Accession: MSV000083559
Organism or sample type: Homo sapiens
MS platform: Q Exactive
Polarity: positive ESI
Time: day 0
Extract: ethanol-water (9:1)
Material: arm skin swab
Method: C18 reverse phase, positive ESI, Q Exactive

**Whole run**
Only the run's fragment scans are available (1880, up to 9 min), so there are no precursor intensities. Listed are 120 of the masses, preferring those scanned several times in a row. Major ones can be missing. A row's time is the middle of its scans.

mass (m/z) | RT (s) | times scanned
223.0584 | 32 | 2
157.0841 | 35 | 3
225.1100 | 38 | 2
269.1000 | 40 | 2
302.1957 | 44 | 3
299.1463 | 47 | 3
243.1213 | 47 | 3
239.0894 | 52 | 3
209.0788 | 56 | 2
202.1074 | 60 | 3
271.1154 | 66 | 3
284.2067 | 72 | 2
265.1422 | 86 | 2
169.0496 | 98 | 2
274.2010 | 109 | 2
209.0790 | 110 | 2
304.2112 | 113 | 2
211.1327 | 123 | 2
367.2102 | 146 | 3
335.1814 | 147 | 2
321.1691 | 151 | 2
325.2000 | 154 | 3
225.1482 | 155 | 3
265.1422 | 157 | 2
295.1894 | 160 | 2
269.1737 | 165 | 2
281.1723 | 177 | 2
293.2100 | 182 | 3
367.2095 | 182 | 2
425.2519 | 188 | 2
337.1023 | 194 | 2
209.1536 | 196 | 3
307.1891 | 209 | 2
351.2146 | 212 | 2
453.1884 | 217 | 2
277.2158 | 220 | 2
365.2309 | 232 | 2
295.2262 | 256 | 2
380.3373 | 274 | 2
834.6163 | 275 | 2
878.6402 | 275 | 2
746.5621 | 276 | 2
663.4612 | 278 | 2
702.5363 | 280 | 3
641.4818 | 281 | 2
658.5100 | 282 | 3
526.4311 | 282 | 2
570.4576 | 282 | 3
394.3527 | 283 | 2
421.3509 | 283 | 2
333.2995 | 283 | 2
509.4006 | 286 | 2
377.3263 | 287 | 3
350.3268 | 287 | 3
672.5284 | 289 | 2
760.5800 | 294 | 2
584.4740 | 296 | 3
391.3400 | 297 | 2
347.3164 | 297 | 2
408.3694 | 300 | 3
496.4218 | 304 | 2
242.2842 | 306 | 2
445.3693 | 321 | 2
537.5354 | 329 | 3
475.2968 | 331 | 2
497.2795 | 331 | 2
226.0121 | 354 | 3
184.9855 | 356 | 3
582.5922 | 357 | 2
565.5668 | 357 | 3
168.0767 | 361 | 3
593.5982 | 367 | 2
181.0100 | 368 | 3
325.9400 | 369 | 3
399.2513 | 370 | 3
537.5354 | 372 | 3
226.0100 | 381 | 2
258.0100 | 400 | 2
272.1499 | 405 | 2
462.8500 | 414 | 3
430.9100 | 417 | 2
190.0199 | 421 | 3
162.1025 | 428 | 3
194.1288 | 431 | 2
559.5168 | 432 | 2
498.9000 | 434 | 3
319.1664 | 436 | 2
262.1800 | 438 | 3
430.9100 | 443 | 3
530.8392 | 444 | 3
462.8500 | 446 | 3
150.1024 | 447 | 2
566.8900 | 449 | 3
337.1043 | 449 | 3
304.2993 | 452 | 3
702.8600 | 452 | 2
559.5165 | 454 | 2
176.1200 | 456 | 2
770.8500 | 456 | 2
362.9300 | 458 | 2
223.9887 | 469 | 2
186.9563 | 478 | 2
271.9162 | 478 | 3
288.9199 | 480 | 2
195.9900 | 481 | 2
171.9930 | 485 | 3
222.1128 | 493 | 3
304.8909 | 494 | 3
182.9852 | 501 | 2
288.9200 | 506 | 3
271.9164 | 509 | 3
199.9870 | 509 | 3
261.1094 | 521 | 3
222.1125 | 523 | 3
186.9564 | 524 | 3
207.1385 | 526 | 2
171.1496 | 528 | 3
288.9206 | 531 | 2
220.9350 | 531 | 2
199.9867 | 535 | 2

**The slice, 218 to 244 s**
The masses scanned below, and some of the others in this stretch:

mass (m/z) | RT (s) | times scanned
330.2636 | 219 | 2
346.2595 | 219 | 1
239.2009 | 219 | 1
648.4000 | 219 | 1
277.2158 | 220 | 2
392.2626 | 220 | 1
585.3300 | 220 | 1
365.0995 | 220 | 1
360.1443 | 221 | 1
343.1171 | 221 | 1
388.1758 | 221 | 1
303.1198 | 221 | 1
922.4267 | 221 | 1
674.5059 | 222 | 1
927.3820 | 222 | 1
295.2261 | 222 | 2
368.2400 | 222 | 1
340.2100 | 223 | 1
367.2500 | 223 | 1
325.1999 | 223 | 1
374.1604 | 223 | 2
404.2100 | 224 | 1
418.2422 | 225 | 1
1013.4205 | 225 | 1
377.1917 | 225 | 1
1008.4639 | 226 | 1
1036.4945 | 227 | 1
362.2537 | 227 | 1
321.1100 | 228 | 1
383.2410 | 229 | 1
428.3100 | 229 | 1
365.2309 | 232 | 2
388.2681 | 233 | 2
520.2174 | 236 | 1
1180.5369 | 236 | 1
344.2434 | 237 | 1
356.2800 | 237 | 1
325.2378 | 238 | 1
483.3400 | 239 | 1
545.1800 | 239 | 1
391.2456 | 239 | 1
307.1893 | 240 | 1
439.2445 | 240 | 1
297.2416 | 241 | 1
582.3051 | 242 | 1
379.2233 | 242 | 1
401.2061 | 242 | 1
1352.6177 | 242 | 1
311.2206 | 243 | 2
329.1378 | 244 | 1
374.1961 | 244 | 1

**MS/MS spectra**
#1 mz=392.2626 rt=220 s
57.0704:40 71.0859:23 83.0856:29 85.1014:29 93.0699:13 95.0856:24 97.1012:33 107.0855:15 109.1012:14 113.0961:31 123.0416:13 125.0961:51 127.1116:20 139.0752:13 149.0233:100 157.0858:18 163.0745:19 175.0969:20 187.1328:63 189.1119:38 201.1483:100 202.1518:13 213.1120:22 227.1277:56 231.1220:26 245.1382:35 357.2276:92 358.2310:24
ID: Best ion formula, uncertain: C19H38NO7+.
Peak formulas, by exact mass:
- 357.2276 C19H33O6+
- 245.1382 C12H21O5+
- 231.1220 C11H19O5+
- 213.1120 C11H17O4+
- 201.1483 C11H21O3+
- 189.1119 C9H17O4+
- 187.1328 C10H19O3+
- 175.0969 C8H15O4+
- 163.0745 C10H11O2+
- 157.0858 C8H13O3+
- 149.0233 C8H5O3+
- 139.0752 C8H11O2+
- 127.1116 C8H15O+
- 125.0961 C8H13O+
- 113.0961 C7H13O+
- 109.1012 C8H13+
- 107.0855 C8H11+
- 97.1012 C7H13+
- 95.0856 C7H11+
- 93.0699 C7H9+
- 85.1014 C6H13+
- 83.0856 C6H11+
- 71.0859 C5H11+
- 57.0704 C4H9+

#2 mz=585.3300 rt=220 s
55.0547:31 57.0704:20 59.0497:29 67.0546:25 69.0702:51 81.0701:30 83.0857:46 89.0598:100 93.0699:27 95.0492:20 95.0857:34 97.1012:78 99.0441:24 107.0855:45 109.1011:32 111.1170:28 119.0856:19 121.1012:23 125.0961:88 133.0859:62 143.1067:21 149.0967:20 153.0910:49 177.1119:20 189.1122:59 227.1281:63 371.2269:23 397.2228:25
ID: Best ion formula, uncertain: C30H49O11+.
Peak formulas, by exact mass:
- 397.2228 C21H33O7+
- 371.2269 C16H35O9+
- 227.1281 C12H19O4+
- 189.1122 C9H17O4+
- 177.1119 C8H17O4+
- 153.0910 C9H13O2+
- 149.0967 C10H13O+
- 143.1067 C8H15O2+
- 133.0859 C6H13O3+
- 125.0961 C8H13O+
- 121.1012 C9H13+
- 119.0856 C9H11+
- 111.1170 C8H15+
- 109.1011 C8H13+
- 107.0855 C8H11+
- 99.0441 C5H7O2+
- 97.1012 C7H13+
- 95.0857 C7H11+
- 95.0492 C6H7O+
- 93.0699 C7H9+
- 89.0598 C4H9O2+
- 83.0857 C6H11+
- 81.0701 C6H9+
- 69.0702 C5H9+
- 67.0546 C5H7+
- 59.0497 C3H7O+
- 57.0704 C4H9+
- 55.0547 C4H7+

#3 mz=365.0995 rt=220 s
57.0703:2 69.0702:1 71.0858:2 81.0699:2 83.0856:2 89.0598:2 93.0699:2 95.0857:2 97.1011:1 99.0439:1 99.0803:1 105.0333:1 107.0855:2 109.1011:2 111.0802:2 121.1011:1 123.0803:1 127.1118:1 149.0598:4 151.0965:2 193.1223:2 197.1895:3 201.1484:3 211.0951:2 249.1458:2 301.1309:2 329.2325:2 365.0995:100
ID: Likely formula C19H18O6 ([M+Na]+, ion C19H18NaO6+). This scan alone may not settle the call.
Peak formulas, by exact mass:
- 365.0995 precursor
- 149.0598 C9H9O2+
- 123.0803 C8H11O+
- 121.1011 C9H13+
- 111.0802 C7H11O+
- 109.1011 C8H13+
- 107.0855 C8H11+
- 105.0333 C7H5O+
- 99.0803 C6H11O+
- 99.0439 C5H7O2+
- 97.1011 C7H13+
- 95.0857 C7H11+
- 93.0699 C7H9+
- 89.0598 C4H9O2+
- 83.0856 C6H11+
- 81.0699 C6H9+
- 71.0858 C5H11+
- 69.0702 C5H9+
- 57.0703 C4H9+

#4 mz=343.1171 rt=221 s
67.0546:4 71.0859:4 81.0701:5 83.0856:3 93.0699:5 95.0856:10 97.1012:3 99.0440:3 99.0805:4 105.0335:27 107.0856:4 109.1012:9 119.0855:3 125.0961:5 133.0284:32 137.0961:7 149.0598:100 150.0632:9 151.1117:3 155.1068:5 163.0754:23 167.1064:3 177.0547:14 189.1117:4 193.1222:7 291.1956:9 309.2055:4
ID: Appears at about the same time as scan 3, and the two masses fit one molecule, C19H18O6, as [M+Na]+ there and [M+H]+ here. The ion is then C19H19O6+.
Structure candidates for C19H18O6 [M+H]+, most likely first:
- 2-[2-(2-oxo-2-phenylacetyl)oxyethoxy]ethyl benzoate, O=C(OCCOCCOC(=O)c1ccccc1)C(=O)c1ccccc1: 25%
- [3-(2-benzoyloxyethoxy)-3-oxopropyl] benzoate, O=C(CCOC(=O)c1ccccc1)OCCOC(=O)c1ccccc1: 4%
- not listed: 71%
Peak formulas, by exact mass:
- 177.0547 C10H9O3+
- 163.0754 C10H11O2+
- 149.0598 C9H9O2+
- 137.0961 C9H13O+
- 133.0284 C8H5O2+
- 125.0961 C8H13O+
- 109.1012 C8H13+
- 105.0335 C7H5O+
- 95.0856 C7H11+
- 93.0699 C7H9+
- 81.0701 C6H9+

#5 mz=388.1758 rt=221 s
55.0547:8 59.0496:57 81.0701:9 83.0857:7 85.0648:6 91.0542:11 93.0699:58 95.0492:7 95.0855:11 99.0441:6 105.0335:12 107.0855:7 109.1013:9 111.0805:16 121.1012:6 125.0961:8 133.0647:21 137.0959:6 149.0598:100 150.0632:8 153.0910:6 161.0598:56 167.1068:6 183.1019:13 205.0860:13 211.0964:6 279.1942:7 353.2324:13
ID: Likely formula C21H22O6 ([M+NH4]+, ion C21H26NO6+).
Peak formulas, by exact mass:
- 211.0964 C11H15O4+
- 205.0860 C12H13O3+
- 183.1019 C10H15O3+
- 167.1068 C10H15O2+
- 161.0598 C10H9O2+
- 153.0910 C9H13O2+
- 149.0598 C9H9O2+
- 137.0959 C9H13O+
- 133.0647 C9H9O+
- 125.0961 C8H13O+
- 121.1012 C9H13+
- 111.0805 C7H11O+
- 109.1013 C8H13+
- 107.0855 C8H11+
- 105.0335 C7H5O+
- 99.0441 C5H7O2+
- 95.0855 C7H11+
- 95.0492 C6H7O+
- 93.0699 C7H9+
- 91.0542 C7H7+
- 85.0648 C5H9O+
- 83.0857 C6H11+
- 81.0701 C6H9+
- 59.0496 C3H7O+
- 55.0547 C4H7+

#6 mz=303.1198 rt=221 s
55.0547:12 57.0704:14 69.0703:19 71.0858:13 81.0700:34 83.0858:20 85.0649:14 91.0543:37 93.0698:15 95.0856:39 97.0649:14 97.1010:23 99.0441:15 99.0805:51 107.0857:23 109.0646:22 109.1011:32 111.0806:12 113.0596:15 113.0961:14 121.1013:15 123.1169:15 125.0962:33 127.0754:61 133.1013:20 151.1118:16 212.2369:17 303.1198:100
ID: Best ion formula, uncertain: C15H20NaO5+.
Peak formulas, by exact mass:
- 303.1198 precursor
- 151.1118 C10H15O+
- 133.1013 C10H13+
- 127.0754 C7H11O2+
- 125.0962 C8H13O+
- 123.1169 C9H15+
- 121.1013 C9H13+
- 113.0961 C7H13O+
- 113.0596 C6H9O2+
- 111.0806 C7H11O+
- 109.1011 C8H13+
- 109.0646 C7H9O+
- 107.0857 C8H11+
- 99.0805 C6H11O+
- 99.0441 C5H7O2+
- 97.1010 C7H13+
- 97.0649 C6H9O+
- 95.0856 C7H11+
- 93.0698 C7H9+
- 91.0543 C7H7+
- 85.0649 C5H9O+
- 83.0858 C6H11+
- 81.0700 C6H9+
- 71.0858 C5H11+
- 69.0703 C5H9+
- 57.0704 C4H9+
- 55.0547 C4H7+

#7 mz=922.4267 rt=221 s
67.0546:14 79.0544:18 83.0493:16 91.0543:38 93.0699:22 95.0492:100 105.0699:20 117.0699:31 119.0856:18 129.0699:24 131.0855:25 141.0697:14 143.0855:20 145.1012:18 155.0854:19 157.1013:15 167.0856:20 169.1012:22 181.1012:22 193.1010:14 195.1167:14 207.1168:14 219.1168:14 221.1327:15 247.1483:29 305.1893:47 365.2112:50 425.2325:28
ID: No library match. No formula scored well. Low-mass fragments fit 169.1012 C13H13+, 157.1013 C12H13+, 155.0854 C12H11+, 145.1012 C11H13+, 143.0855 C11H11+, 141.0697 C11H9+, 131.0855 C10H11+, 129.0699 C10H9+, 119.0856 C9H11+, 117.0699 C9H9+, 105.0699 C8H9+, 93.0699 C7H9+, 91.0543 C7H7+, 79.0544 C6H7+, 67.0546 C5H7+. Commonly read as 91.0543 (benzyl or tropylium), though other structures fit.

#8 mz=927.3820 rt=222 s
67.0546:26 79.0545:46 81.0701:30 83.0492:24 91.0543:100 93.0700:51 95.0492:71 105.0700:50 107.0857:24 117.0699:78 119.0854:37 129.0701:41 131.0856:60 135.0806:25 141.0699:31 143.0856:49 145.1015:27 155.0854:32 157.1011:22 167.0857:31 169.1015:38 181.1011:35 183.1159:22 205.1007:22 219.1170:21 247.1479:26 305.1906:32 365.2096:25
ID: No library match. No formula scored well. Low-mass fragments fit 169.1015 C13H13+, 157.1011 C12H13+, 155.0854 C12H11+, 145.1015 C11H13+, 143.0856 C11H11+, 141.0699 C11H9+, 131.0856 C10H11+, 129.0701 C10H9+, 119.0854 C9H11+, 117.0699 C9H9+, 107.0857 C8H11+, 105.0700 C8H9+, 93.0700 C7H9+, 91.0543 C7H7+, 81.0701 C6H9+, 79.0545 C6H7+, 67.0546 C5H7+. Commonly read as 91.0543 (benzyl or tropylium), though other structures fit.

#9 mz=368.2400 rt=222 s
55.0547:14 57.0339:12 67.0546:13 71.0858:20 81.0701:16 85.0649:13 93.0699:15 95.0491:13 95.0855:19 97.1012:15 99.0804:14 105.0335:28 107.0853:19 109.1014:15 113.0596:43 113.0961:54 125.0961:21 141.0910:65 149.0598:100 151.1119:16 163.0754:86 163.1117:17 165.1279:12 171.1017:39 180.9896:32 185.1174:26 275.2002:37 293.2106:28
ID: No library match. No formula scored well. Low-mass fragments fit 165.1279 C11H17O+, 109.1014 C8H13+, 107.0853 C8H11+, 97.1012 C7H13+, 95.0855 C7H11+, 93.0699 C7H9+, 81.0701 C6H9+, 71.0858 C5H11+, 67.0546 C5H7+, 57.0339 C3H5O+, 55.0547 C4H7+.

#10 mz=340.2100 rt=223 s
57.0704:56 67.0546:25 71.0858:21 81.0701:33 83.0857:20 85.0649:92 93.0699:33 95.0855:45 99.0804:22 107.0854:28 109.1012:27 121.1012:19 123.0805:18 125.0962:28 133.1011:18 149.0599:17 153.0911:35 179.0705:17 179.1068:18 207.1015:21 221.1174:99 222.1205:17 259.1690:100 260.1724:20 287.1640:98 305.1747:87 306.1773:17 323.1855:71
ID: Likely formula C18H26O5 ([M+NH4]+, ion C18H30NO5+). This scan alone may not settle the call.
Peak formulas, by exact mass:
- 323.1855 C18H27O5+
- 305.1747 C18H25O4+
- 287.1640 C18H23O3+
- 259.1690 C17H23O2+
- 221.1174 C13H17O3+
- 207.1015 C12H15O3+
- 179.1068 C11H15O2+
- 179.0705 C10H11O3+
- 153.0911 C9H13O2+
- 149.0599 C9H9O2+
- 133.1011 C10H13+
- 125.0962 C8H13O+
- 123.0805 C8H11O+
- 121.1012 C9H13+
- 109.1012 C8H13+
- 107.0854 C8H11+
- 99.0804 C6H11O+
- 95.0855 C7H11+
- 93.0699 C7H9+
- 85.0649 C5H9O+
- 83.0857 C6H11+
- 81.0701 C6H9+
- 71.0858 C5H11+
- 67.0546 C5H7+
- 57.0704 C4H9+

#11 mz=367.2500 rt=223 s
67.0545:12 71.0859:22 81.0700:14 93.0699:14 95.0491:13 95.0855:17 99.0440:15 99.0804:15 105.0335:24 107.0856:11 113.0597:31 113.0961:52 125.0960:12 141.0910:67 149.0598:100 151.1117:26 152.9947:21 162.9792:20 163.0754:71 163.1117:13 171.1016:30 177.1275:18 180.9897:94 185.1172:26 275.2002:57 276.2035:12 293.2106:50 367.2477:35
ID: Likely formula C21H34O5 ([M+H]+, ion C21H35O5+). This scan alone may not settle the call.
Peak formulas, by exact mass:
- 367.2477 precursor
- 293.2106 C18H29O3+
- 275.2002 C18H27O2+
- 185.1172 C10H17O3+
- 177.1275 C12H17O+
- 171.1016 C9H15O3+
- 163.1117 C11H15O+
- 163.0754 C10H11O2+
- 151.1117 C10H15O+
- 149.0598 C9H9O2+
- 141.0910 C8H13O2+
- 125.0960 C8H13O+
- 113.0961 C7H13O+
- 113.0597 C6H9O2+
- 107.0856 C8H11+
- 105.0335 C7H5O+
- 99.0804 C6H11O+
- 99.0440 C5H7O2+
- 95.0855 C7H11+
- 95.0491 C6H7O+
- 93.0699 C7H9+
- 81.0700 C6H9+
- 71.0859 C5H11+
- 67.0545 C5H7+

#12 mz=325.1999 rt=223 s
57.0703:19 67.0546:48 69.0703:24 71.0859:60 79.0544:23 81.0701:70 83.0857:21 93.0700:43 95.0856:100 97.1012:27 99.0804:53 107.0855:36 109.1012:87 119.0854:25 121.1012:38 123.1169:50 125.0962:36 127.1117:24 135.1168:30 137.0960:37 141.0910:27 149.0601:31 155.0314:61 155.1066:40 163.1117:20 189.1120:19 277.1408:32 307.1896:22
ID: Best ion formula, uncertain: C18H29O5+. This scan alone may not settle the call.
Peak formulas, by exact mass:
- 307.1896 C18H27O4+
- 189.1120 C9H17O4+
- 163.1117 C11H15O+
- 155.1066 C9H15O2+
- 149.0601 C9H9O2+
- 141.0910 C8H13O2+
- 137.0960 C9H13O+
- 135.1168 C10H15+
- 127.1117 C8H15O+
- 125.0962 C8H13O+
- 123.1169 C9H15+
- 121.1012 C9H13+
- 119.0854 C9H11+
- 109.1012 C8H13+
- 107.0855 C8H11+
- 99.0804 C6H11O+
- 97.1012 C7H13+
- 95.0856 C7H11+
- 93.0700 C7H9+
- 83.0857 C6H11+
- 81.0701 C6H9+
- 79.0544 C6H7+
- 71.0859 C5H11+
- 69.0703 C5H9+
- 67.0546 C5H7+
- 57.0703 C4H9+

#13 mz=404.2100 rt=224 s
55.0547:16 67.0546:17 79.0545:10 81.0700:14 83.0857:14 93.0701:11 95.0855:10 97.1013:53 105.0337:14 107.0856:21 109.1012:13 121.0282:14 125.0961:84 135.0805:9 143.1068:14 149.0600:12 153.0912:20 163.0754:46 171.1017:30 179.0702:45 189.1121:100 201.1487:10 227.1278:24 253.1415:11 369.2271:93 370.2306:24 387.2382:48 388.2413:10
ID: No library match. No formula scored well. Low-mass fragments fit 109.1012 C8H13+, 107.0856 C8H11+, 97.1013 C7H13+, 95.0855 C7H11+, 93.0701 C7H9+, 83.0857 C6H11+, 81.0700 C6H9+, 79.0545 C6H7+, 67.0546 C5H7+, 55.0547 C4H7+.

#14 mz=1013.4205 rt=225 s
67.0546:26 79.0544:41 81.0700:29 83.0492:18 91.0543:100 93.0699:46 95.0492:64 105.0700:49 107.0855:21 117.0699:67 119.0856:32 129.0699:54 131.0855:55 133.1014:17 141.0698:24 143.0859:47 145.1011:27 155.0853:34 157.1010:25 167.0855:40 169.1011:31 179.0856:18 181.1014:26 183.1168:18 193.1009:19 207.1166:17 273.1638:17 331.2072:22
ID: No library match. No formula scored well. Low-mass fragments fit 169.1011 C13H13+, 157.1010 C12H13+, 155.0853 C12H11+, 145.1011 C11H13+, 143.0859 C11H11+, 141.0698 C11H9+, 133.1014 C10H13+, 131.0855 C10H11+, 129.0699 C10H9+, 119.0856 C9H11+, 117.0699 C9H9+, 107.0855 C8H11+, 105.0700 C8H9+, 93.0699 C7H9+, 91.0543 C7H7+, 81.0700 C6H9+, 79.0544 C6H7+, 67.0546 C5H7+. Commonly read as 91.0543 (benzyl or tropylium), though other structures fit.

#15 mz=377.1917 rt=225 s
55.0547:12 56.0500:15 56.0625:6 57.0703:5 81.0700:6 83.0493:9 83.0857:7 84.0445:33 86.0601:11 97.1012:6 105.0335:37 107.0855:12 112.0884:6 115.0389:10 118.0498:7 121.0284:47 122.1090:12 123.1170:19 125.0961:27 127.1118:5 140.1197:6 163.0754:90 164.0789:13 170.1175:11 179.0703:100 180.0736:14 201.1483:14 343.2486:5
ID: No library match. No formula scored well. Low-mass fragments fit 123.1170 C9H15+, 118.0498 C4H8NO3+, 115.0389 C5H7O3+, 107.0855 C8H11+, 97.1012 C7H13+, 86.0601 C4H8NO+, 84.0445 C4H6NO+, 83.0857 C6H11+, 81.0700 C6H9+, 57.0703 C4H9+, 56.0500 C3H6N+, 55.0547 C4H7+. Commonly read as 84.0445 (glutamate or glutamine fragment), though other structures fit.

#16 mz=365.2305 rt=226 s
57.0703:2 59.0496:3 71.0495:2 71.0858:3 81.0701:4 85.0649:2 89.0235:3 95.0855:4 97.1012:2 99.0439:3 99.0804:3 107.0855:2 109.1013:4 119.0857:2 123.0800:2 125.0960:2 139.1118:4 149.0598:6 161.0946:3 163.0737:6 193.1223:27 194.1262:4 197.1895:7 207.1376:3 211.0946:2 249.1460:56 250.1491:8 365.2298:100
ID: Best ion formula, uncertain: C21H33O5+. This scan alone may not settle the call.

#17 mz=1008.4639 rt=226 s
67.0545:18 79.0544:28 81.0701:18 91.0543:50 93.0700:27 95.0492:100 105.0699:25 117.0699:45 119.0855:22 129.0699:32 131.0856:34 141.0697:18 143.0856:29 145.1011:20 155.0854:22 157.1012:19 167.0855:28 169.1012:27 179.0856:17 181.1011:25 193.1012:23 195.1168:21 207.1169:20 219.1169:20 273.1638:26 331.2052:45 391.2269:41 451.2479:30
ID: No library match. No formula scored well. Low-mass fragments fit 169.1012 C13H13+, 157.1012 C12H13+, 155.0854 C12H11+, 145.1011 C11H13+, 143.0856 C11H11+, 141.0697 C11H9+, 131.0856 C10H11+, 129.0699 C10H9+, 119.0855 C9H11+, 117.0699 C9H9+, 105.0699 C8H9+, 93.0700 C7H9+, 91.0543 C7H7+, 81.0701 C6H9+, 79.0544 C6H7+, 67.0545 C5H7+. Commonly read as 91.0543 (benzyl or tropylium), though other structures fit.

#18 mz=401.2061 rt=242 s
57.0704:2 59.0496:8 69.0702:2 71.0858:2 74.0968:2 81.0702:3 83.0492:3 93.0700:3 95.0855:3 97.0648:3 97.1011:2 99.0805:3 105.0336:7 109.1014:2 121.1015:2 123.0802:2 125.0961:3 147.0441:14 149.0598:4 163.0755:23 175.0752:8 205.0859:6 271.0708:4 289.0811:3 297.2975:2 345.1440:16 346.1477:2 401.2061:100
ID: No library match. Candidate ion formulas, none certain: C22H29N2O5+ 0.20. Losses from the precursor: C4H8 to 345.1440. Low-mass fragments fit 121.1015 C9H13+, 109.1014 C8H13+, 97.1011 C7H13+, 95.0855 C7H11+, 93.0700 C7H9+, 81.0702 C6H9+, 74.0968 C4H12N+, 71.0858 C5H11+, 69.0702 C5H9+, 59.0496 C3H7O+, 57.0704 C4H9+.

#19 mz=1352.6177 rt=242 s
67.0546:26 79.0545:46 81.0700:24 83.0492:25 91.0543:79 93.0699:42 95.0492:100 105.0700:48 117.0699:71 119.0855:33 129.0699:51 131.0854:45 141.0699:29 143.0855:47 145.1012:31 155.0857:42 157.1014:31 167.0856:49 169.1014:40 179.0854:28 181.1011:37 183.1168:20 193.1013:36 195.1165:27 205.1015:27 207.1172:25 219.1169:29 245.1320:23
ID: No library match. No formula scored well. Low-mass fragments fit 169.1014 C13H13+, 157.1014 C12H13+, 155.0857 C12H11+, 145.1012 C11H13+, 143.0855 C11H11+, 141.0699 C11H9+, 131.0854 C10H11+, 129.0699 C10H9+, 119.0855 C9H11+, 117.0699 C9H9+, 105.0700 C8H9+, 93.0699 C7H9+, 91.0543 C7H7+, 81.0700 C6H9+, 79.0545 C6H7+, 67.0546 C5H7+. Commonly read as 91.0543 (benzyl or tropylium), though other structures fit.

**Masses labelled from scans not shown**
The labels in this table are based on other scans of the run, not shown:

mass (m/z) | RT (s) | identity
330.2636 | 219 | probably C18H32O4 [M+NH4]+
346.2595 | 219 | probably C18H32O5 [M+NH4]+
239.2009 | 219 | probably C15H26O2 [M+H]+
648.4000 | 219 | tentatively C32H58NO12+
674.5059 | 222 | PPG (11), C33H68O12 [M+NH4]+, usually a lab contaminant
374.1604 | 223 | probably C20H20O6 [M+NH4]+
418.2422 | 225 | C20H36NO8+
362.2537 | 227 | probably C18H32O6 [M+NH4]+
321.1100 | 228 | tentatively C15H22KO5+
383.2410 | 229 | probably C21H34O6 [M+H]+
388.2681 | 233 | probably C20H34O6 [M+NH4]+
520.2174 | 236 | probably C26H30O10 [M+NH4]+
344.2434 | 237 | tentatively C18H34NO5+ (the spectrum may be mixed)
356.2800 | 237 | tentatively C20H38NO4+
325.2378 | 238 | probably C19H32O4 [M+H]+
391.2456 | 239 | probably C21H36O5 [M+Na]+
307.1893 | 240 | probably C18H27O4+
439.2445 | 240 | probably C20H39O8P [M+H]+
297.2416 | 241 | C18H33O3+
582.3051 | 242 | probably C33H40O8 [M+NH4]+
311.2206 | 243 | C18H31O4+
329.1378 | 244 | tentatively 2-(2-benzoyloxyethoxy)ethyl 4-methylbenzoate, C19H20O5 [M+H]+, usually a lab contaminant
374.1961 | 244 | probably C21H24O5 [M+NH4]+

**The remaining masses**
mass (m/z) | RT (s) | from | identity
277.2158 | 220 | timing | probably [M+H-2H2O]+ of the molecule that gives 330.2636 (C18H32O4)
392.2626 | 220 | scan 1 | tentatively C19H38NO7+
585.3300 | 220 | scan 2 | tentatively C30H49O11+
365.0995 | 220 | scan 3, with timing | probably [M+Na]+ of the molecule that gives 343.1171 (C19H18O6)
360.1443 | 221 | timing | probably [M+NH4]+ of the molecule that gives 343.1171 (C19H18O6)
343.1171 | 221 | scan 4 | probably C19H18O6 [M+H]+
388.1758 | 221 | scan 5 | probably C21H22O6 [M+NH4]+
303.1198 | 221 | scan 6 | tentatively C15H20NaO5+
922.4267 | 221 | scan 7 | unlabelled
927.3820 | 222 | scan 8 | unlabelled
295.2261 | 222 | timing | probably [M+H-H2O]+ of the molecule that gives 330.2636 (C18H32O4)
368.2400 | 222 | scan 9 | unlabelled
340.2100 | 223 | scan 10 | probably C18H26O5 [M+NH4]+
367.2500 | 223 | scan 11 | probably C21H34O5 [M+H]+
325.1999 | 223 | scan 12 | tentatively C18H29O5+
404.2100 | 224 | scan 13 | unlabelled
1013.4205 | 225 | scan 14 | unlabelled
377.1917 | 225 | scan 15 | unlabelled
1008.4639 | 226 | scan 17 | unlabelled
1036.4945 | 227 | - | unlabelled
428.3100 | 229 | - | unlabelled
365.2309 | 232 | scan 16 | tentatively C21H33O5+
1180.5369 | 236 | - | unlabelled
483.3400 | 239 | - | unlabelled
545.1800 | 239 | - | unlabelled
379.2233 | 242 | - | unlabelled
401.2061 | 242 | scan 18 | unlabelled
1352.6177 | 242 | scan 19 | unlabelled

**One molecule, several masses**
- At 219 s, 3 masses probably come from one molecule, C18H32O4: 330.2636 [M+NH4]+, 295.2261 [M+H-H2O]+ and 277.2158 [M+H-2H2O]+.
- At 221 s, 3 masses probably come from one molecule, C19H18O6: 343.1171 [M+H]+, 365.0995 [M+Na]+ and 360.1443 [M+NH4]+.